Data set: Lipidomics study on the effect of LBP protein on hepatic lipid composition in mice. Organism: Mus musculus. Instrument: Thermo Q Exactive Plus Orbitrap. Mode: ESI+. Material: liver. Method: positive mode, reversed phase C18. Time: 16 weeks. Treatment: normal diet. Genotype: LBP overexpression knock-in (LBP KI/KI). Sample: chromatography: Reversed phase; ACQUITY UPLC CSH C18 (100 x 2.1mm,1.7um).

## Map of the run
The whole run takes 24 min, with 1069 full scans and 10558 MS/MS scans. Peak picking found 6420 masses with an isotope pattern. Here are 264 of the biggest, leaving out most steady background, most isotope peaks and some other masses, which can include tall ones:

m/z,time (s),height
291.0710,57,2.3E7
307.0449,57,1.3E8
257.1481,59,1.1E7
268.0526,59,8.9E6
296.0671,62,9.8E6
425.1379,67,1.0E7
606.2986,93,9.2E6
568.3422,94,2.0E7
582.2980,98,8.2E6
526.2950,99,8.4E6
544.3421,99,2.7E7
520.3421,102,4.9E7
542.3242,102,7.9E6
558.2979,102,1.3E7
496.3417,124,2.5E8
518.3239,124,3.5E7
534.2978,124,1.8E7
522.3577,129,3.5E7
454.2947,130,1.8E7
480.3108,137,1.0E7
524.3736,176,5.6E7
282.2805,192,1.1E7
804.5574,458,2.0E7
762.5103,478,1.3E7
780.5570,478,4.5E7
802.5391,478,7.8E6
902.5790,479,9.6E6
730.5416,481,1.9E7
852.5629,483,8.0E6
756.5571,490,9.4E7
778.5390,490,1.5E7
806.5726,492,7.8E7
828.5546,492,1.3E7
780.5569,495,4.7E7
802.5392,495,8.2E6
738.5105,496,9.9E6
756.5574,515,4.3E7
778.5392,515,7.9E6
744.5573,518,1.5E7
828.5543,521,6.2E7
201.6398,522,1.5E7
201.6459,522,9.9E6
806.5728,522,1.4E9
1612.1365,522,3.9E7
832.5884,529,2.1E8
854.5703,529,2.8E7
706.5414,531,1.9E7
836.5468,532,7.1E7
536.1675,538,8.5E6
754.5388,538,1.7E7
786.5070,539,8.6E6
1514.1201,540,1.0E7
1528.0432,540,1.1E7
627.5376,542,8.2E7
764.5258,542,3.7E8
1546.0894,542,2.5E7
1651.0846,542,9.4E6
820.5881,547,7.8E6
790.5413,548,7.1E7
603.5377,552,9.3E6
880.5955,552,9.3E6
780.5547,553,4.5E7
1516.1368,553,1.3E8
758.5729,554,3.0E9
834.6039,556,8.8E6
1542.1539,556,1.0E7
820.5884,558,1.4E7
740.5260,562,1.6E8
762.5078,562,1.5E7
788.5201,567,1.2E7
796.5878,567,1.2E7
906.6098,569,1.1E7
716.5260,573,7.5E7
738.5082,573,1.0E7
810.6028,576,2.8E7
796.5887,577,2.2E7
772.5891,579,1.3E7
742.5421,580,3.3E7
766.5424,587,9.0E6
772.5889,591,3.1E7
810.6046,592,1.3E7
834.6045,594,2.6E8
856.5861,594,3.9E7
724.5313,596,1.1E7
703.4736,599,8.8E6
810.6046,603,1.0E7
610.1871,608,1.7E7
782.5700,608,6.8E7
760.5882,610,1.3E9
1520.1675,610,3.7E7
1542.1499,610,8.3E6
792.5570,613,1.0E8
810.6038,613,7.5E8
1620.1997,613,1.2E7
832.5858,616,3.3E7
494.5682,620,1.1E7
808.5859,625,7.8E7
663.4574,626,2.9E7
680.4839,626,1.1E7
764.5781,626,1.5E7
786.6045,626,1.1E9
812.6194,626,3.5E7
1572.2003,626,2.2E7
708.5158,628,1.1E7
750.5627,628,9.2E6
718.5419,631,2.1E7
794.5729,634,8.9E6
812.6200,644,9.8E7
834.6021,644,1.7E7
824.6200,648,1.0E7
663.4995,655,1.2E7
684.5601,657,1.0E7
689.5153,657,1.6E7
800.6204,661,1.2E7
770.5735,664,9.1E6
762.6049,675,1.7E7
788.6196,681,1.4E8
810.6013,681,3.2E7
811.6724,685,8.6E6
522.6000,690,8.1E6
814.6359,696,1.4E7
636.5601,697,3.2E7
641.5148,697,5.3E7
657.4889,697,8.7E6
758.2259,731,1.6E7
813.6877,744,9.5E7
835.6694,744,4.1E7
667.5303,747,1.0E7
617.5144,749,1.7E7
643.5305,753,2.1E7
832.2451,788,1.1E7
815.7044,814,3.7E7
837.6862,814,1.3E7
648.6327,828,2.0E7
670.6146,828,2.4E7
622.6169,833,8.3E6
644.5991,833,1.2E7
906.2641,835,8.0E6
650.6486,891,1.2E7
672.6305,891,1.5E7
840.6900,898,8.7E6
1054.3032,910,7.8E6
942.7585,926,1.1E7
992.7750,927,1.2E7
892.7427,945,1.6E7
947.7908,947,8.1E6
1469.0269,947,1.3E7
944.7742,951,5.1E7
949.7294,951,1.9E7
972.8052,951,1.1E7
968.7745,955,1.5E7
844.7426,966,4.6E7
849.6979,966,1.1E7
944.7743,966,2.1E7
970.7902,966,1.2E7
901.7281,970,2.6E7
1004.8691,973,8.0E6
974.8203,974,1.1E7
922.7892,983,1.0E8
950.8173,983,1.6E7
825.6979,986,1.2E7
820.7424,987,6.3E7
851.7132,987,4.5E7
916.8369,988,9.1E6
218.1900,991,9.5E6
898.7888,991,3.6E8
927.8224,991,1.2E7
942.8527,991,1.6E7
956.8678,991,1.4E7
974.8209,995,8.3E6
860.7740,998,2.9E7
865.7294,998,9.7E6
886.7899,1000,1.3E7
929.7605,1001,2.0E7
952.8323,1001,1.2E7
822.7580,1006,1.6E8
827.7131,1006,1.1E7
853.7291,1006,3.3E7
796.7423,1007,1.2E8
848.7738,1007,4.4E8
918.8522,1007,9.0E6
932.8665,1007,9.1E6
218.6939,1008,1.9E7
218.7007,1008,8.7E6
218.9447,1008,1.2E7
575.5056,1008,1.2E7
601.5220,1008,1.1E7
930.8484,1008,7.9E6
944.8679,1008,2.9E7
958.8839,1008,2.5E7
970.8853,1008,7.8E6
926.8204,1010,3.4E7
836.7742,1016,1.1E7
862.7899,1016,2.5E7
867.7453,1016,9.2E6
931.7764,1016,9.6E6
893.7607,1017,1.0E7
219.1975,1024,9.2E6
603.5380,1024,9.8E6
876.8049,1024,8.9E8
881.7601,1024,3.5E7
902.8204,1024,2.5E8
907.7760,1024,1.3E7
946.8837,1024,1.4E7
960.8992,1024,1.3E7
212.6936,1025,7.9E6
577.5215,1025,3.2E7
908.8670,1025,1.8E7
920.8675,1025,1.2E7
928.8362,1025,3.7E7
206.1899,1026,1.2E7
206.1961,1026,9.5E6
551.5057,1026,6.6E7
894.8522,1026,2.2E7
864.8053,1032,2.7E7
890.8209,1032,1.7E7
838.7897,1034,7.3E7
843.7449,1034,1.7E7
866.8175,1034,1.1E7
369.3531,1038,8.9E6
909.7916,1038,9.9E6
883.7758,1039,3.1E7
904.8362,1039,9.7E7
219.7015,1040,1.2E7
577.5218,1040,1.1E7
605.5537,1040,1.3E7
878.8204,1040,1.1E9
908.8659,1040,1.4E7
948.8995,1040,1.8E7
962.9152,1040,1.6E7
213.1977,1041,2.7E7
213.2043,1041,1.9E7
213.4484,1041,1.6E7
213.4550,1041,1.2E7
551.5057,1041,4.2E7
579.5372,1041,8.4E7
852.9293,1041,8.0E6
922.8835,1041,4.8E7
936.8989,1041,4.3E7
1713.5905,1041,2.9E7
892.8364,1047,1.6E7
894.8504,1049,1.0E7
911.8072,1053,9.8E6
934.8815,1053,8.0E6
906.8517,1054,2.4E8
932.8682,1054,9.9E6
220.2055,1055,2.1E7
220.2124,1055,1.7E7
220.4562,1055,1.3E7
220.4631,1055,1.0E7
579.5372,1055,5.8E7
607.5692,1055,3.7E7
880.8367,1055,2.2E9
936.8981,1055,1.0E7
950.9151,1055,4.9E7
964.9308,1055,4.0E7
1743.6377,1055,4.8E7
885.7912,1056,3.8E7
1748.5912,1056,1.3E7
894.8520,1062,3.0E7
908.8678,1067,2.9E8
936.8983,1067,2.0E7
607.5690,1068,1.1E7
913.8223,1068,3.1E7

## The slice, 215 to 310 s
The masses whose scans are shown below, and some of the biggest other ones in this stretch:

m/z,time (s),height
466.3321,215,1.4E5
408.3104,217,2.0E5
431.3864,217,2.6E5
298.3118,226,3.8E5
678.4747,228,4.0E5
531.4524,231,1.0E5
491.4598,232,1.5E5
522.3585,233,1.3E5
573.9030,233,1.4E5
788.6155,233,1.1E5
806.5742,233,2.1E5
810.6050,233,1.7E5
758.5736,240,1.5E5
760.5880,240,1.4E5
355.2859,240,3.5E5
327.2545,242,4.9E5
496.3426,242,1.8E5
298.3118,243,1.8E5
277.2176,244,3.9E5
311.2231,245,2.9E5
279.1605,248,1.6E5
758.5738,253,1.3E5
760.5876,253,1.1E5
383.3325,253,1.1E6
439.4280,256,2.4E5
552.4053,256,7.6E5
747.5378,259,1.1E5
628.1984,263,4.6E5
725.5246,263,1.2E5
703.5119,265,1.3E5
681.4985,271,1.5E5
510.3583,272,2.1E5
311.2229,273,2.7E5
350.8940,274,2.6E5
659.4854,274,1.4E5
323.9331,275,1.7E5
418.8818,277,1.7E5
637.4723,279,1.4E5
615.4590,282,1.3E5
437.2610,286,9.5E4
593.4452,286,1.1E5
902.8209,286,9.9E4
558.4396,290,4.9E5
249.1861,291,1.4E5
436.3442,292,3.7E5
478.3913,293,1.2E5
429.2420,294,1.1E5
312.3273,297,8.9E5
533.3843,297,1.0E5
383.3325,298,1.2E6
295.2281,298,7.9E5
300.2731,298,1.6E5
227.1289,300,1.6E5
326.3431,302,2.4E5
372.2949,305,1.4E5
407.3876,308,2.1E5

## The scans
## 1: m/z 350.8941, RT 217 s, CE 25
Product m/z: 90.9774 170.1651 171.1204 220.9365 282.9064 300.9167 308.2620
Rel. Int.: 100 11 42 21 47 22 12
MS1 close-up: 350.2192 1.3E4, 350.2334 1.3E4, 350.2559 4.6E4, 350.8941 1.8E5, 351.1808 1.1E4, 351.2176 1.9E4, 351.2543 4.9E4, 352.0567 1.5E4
Reads as inorganic or metal-containing ion.

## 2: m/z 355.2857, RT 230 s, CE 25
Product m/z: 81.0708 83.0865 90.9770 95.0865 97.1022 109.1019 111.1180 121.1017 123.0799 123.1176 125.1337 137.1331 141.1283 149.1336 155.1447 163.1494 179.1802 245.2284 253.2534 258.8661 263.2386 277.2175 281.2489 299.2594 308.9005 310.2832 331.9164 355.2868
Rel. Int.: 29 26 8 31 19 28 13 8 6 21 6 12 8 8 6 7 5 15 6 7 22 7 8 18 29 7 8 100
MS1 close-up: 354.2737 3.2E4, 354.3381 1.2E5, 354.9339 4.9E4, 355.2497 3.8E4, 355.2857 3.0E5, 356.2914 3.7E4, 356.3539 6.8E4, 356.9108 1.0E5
Fragments: 263.2386 C18H31O+, 123.1176 C9H15+, 109.1019 C8H13+, 95.0865 C7H11+, 83.0865 C6H11+, 81.0708 C6H9+. Composition C21H39O4+; not identified further.

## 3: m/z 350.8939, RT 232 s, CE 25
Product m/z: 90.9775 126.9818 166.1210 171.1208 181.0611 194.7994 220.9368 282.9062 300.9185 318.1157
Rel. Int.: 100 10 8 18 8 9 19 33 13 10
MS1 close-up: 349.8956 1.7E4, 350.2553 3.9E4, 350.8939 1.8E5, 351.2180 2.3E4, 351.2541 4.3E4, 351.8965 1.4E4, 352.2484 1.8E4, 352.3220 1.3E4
Reads as inorganic or metal-containing ion.

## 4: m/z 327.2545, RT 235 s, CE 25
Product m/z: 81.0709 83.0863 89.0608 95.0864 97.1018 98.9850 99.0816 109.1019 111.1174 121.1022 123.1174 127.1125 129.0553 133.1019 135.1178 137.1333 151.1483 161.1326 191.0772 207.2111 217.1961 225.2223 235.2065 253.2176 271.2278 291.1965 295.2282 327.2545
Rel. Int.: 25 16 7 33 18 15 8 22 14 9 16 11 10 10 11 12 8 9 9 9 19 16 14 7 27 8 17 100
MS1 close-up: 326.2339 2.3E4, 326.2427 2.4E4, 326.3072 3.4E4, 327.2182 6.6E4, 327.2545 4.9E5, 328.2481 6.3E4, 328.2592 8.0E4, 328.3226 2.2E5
Composition C19H35O4+; not identified further.

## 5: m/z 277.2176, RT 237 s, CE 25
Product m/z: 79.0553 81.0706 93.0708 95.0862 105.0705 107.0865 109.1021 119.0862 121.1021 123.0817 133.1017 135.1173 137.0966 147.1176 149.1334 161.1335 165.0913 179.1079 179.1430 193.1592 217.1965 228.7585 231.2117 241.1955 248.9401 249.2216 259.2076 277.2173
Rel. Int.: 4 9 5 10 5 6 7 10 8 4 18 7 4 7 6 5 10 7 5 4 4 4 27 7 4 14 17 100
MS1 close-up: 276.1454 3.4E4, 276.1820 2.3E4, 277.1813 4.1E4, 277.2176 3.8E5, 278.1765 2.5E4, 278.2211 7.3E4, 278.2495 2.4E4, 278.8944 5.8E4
Peaks explained: 259.2076 C18H27O+, 231.2117 C17H27+, 133.1017 C10H13+. Composition C18H29O2+; not identified further.

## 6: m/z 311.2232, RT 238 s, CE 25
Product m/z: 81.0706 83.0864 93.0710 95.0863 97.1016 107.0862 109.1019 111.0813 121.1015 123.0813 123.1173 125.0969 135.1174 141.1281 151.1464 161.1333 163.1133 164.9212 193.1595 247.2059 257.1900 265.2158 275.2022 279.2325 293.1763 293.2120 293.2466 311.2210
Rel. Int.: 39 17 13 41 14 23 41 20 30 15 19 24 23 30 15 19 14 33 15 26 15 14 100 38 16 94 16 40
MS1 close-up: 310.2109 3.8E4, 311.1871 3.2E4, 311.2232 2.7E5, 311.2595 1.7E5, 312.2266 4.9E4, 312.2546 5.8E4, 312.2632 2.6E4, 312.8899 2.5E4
Composition C18H31O4+; not identified further.

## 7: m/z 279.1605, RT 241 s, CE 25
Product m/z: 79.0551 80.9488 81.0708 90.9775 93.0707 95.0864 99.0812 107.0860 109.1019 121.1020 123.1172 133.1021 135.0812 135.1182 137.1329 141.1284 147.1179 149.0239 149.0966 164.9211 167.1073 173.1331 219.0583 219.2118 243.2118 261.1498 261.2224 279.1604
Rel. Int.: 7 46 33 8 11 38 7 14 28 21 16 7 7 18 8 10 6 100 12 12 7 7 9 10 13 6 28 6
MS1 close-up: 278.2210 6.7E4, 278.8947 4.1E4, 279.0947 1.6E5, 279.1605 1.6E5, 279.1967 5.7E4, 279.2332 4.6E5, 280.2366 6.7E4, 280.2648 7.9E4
Composition C16H23O4+; not identified further.

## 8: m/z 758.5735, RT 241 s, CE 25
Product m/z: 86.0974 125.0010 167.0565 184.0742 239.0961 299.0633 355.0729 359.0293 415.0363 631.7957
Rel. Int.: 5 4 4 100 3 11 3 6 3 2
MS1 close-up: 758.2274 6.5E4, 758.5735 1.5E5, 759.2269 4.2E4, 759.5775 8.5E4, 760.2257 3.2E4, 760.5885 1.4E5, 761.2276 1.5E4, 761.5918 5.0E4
Assigned ions: 184.0742 C5H15NO4P+, 86.0974 C5H12N+. PC 34:2, C42H80NO8P, [M+H]+; phosphatidylcholine by its class-specific fragments.

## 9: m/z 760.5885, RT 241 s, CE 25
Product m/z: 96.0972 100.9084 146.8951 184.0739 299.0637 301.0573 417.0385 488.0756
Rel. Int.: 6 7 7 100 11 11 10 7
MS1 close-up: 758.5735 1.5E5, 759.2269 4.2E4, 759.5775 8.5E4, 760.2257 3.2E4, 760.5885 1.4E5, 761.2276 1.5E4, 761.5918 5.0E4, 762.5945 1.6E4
phosphatidylcholine; PC 34:1; C42H82NO8P; [M+H]+.

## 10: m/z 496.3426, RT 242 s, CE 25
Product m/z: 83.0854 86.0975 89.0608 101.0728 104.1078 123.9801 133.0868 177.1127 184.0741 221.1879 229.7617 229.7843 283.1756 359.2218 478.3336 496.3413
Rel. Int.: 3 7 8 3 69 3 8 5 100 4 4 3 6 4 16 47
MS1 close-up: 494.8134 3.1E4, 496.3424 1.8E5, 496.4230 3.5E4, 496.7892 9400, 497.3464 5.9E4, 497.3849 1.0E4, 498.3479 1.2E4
Lipid: LPC 16:0 (C24H50NO7P, [M+H]+).

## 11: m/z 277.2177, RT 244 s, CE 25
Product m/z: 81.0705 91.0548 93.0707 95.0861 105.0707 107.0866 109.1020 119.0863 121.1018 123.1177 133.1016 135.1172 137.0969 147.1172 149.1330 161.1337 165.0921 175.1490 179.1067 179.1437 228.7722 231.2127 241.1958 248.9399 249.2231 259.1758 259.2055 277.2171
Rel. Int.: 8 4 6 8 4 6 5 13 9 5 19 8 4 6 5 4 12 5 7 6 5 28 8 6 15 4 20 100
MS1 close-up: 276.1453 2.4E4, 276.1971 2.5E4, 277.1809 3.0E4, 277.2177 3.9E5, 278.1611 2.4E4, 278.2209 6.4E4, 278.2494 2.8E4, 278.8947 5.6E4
Composition C18H29O2+; not identified further.

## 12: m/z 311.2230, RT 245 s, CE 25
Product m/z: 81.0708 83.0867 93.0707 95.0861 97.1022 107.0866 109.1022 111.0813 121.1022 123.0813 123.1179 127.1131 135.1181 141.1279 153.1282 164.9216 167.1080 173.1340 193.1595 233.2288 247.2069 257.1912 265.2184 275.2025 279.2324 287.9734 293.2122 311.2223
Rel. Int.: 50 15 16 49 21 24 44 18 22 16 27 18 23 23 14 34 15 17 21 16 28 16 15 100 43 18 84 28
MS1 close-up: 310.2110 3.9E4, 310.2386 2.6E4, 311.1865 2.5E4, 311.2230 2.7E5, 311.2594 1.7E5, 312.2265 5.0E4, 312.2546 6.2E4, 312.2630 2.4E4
Composition C18H31O4+; not identified further.

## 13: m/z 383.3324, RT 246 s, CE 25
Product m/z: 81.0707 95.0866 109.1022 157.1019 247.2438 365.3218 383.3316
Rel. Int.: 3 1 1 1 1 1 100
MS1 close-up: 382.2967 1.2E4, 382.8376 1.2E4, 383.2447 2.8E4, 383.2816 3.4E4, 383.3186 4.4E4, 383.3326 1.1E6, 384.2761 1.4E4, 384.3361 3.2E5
7-Oxocholesterol, C27H44O2, [M+H-H2O]+, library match (level 2). SMILES CC(C)CCCC(C)C1CCC2C3C(=O)C=C4CC(O)CCC4(C)C3CCC12C. (Lipids and lipid-like molecules > Steroids and steroid derivatives)

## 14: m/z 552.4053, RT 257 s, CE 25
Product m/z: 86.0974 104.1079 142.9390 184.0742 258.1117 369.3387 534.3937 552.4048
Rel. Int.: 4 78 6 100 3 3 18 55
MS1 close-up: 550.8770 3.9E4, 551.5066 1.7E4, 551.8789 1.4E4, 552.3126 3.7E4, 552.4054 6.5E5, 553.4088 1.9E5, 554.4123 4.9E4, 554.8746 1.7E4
Fragment formulas: 184.0742 C5H15NO4P+, 104.1079 C5H14NO+. [M+H]+ of LPC 20:0, C28H58NO7P (rule-based lipid annotation).

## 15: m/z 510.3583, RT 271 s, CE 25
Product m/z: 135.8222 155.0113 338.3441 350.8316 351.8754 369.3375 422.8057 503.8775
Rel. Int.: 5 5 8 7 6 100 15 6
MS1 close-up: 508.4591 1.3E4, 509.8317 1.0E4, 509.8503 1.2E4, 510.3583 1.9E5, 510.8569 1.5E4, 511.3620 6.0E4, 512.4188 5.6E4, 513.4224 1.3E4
Fragments are those of a lysophosphatidylethanolamine. Mass fits LPE 20:0, C25H52NO7P, as [M+H]+.

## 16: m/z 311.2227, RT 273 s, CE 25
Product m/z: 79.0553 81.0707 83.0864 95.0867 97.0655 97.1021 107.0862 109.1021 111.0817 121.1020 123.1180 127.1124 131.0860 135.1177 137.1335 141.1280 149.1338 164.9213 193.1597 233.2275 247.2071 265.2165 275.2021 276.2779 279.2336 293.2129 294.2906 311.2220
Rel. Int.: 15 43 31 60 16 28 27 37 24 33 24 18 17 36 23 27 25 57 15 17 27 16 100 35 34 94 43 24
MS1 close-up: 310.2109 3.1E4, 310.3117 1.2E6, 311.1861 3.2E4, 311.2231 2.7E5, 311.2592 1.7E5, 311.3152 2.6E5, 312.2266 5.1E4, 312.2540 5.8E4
Composition C18H31O4+; not identified further.

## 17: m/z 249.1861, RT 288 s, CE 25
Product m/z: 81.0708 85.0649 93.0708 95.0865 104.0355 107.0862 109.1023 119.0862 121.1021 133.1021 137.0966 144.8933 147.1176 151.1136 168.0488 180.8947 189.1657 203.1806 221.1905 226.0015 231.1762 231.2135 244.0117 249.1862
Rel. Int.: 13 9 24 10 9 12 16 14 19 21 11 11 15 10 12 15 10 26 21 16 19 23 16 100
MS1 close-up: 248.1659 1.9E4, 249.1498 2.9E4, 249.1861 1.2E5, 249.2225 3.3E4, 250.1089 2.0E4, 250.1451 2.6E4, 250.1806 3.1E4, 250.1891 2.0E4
Composition C16H25O2+; not identified further.

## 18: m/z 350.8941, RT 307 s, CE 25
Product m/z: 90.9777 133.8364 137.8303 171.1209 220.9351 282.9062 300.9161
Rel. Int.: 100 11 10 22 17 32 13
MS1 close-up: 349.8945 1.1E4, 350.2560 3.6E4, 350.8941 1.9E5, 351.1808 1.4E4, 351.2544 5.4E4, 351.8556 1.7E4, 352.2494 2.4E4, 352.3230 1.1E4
Reads as inorganic or metal-containing ion.

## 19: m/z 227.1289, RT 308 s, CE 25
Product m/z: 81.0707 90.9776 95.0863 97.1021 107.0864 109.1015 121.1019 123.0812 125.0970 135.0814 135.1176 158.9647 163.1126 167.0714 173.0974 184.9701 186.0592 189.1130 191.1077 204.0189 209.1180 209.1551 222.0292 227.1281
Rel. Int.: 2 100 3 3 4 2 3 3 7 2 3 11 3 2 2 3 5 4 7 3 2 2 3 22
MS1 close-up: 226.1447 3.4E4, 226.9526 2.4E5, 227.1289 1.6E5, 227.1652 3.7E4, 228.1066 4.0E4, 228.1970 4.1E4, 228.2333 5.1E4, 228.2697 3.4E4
Fragments: 191.1077 C12H15O2+, 125.0970 C8H13O+. Best ion formula, uncertain: C12H19O4+. Possibly formed in the source. Much of the strong signal is not assigned to this ion. The spectrum may be mixed.

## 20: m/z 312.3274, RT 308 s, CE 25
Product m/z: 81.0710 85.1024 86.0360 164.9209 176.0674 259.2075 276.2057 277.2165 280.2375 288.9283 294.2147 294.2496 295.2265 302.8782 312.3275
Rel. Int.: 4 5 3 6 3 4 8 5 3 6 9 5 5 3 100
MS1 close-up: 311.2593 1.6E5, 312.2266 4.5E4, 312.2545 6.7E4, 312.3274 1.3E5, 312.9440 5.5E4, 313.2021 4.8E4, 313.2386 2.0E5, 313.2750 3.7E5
Best ion formula, uncertain: C20H42NO+. A better scan would help confirm this. The spectrum may be mixed.

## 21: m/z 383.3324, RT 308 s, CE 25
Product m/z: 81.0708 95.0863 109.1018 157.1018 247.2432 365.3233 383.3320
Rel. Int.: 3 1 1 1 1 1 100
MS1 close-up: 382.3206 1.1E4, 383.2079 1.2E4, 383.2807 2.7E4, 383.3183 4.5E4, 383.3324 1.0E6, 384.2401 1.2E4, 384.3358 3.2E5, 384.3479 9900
Neutral losses: H2O to 365.3233. Tentatively 3,5-cholestadien-7-one, CC(C)CCCC(C)C1CCC2C3C(=O)C=C4C=CCCC4(C)C3CCC12C (C27H42O, [M+H]+). Likely class: Steroids and steroid derivatives.
Ranked candidates:
  3,5-cholestadien-7-one, CC(C)CCCC(C)C1CCC2C3C(=O)C=C4C=CCCC4(C)C3CCC12C as [M+H]+ (51%)
  CC(C)CCCC(C)C1CCC2C3=CC=C4CC(=O)CCC4(C)C3CCC21C as [M+H]+ (13%)
  7-Oxocholesterol, CC(C)CCCC(C)C1CCC2C3C(=O)C=C4CC(O)CCC4(C)C3CCC12C as [M+H-H2O]+ (4%)
  CC(C)CCCC(C)C1CCC2C3C(C=O)=C4C=CCCC4(C)C3CCC12C as [M+H]+ (4%)
  not listed (28%)

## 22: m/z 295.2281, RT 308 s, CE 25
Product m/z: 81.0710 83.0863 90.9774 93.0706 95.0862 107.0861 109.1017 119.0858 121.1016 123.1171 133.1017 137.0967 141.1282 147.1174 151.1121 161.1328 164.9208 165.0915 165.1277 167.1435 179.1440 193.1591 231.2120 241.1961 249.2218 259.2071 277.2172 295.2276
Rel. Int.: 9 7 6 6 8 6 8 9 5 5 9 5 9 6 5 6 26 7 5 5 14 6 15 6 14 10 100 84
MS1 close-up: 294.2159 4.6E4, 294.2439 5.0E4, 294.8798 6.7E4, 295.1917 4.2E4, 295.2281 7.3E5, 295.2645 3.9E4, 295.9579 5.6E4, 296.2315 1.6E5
Neutral losses: CH2O2 + H2O to 231.2120. Composition C18H31O3+; not identified further.

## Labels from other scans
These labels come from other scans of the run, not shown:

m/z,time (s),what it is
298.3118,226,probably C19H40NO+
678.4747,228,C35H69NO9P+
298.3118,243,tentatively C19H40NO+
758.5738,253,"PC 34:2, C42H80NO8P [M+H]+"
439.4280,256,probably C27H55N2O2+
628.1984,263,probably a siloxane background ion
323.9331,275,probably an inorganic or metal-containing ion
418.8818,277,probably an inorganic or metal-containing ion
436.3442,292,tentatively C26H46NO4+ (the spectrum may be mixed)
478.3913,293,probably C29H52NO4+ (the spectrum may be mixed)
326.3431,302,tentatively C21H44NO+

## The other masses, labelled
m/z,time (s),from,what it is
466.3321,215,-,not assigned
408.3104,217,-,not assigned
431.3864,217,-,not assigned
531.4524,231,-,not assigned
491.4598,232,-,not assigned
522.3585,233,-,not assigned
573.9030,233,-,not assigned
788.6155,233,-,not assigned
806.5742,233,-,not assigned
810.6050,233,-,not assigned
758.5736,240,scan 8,"PC 34:2, C42H80NO8P [M+H]+"
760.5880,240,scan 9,"PC 34:1, C42H82NO8P [M+H]+"
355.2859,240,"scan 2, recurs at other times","C21H39O4+ (perhaps background, or a peak's tail)"
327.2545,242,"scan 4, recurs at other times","C19H35O4+ (perhaps background, or a peak's tail)"
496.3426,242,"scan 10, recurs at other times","LPC 16:0, C24H50NO7P [M+H]+ (perhaps background, or a peak's tail)"
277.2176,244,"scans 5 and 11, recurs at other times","C18H29O2+ (perhaps background, or a peak's tail)"
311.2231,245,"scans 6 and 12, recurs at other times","C18H31O4+ (perhaps background, or a peak's tail)"
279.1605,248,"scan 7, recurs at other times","C16H23O4+ (perhaps background, or a peak's tail)"
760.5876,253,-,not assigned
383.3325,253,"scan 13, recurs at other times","putatively 7-Oxocholesterol, C27H44O2 [M+H-H2O]+ (perhaps background, or a peak's tail)"
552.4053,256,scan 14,"LPC 20:0, C28H58NO7P [M+H]+"
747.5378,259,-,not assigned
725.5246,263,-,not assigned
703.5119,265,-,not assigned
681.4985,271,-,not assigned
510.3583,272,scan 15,"LPE 20:0, C25H52NO7P [M+H]+"
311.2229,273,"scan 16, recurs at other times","C18H31O4+ (perhaps background, or a peak's tail)"
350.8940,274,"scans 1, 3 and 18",probably an inorganic or metal-containing ion
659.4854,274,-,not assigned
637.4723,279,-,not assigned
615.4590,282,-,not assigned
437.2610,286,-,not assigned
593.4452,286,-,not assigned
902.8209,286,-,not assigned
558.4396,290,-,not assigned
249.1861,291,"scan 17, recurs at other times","C16H25O2+ (perhaps background, or a peak's tail)"
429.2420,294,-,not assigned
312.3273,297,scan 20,tentatively C20H42NO+ (the spectrum may be mixed)
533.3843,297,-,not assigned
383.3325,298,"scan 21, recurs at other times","tentatively 3,5-cholestadien-7-one, C27H42O [M+H]+ (perhaps background, or a peak's tail)"
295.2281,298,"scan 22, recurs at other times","probably C18H31O3+ (perhaps background, or a peak's tail)"
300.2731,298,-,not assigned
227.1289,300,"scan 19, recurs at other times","tentatively C12H19O4+ (the spectrum may be mixed) (perhaps background, or a peak's tail)"
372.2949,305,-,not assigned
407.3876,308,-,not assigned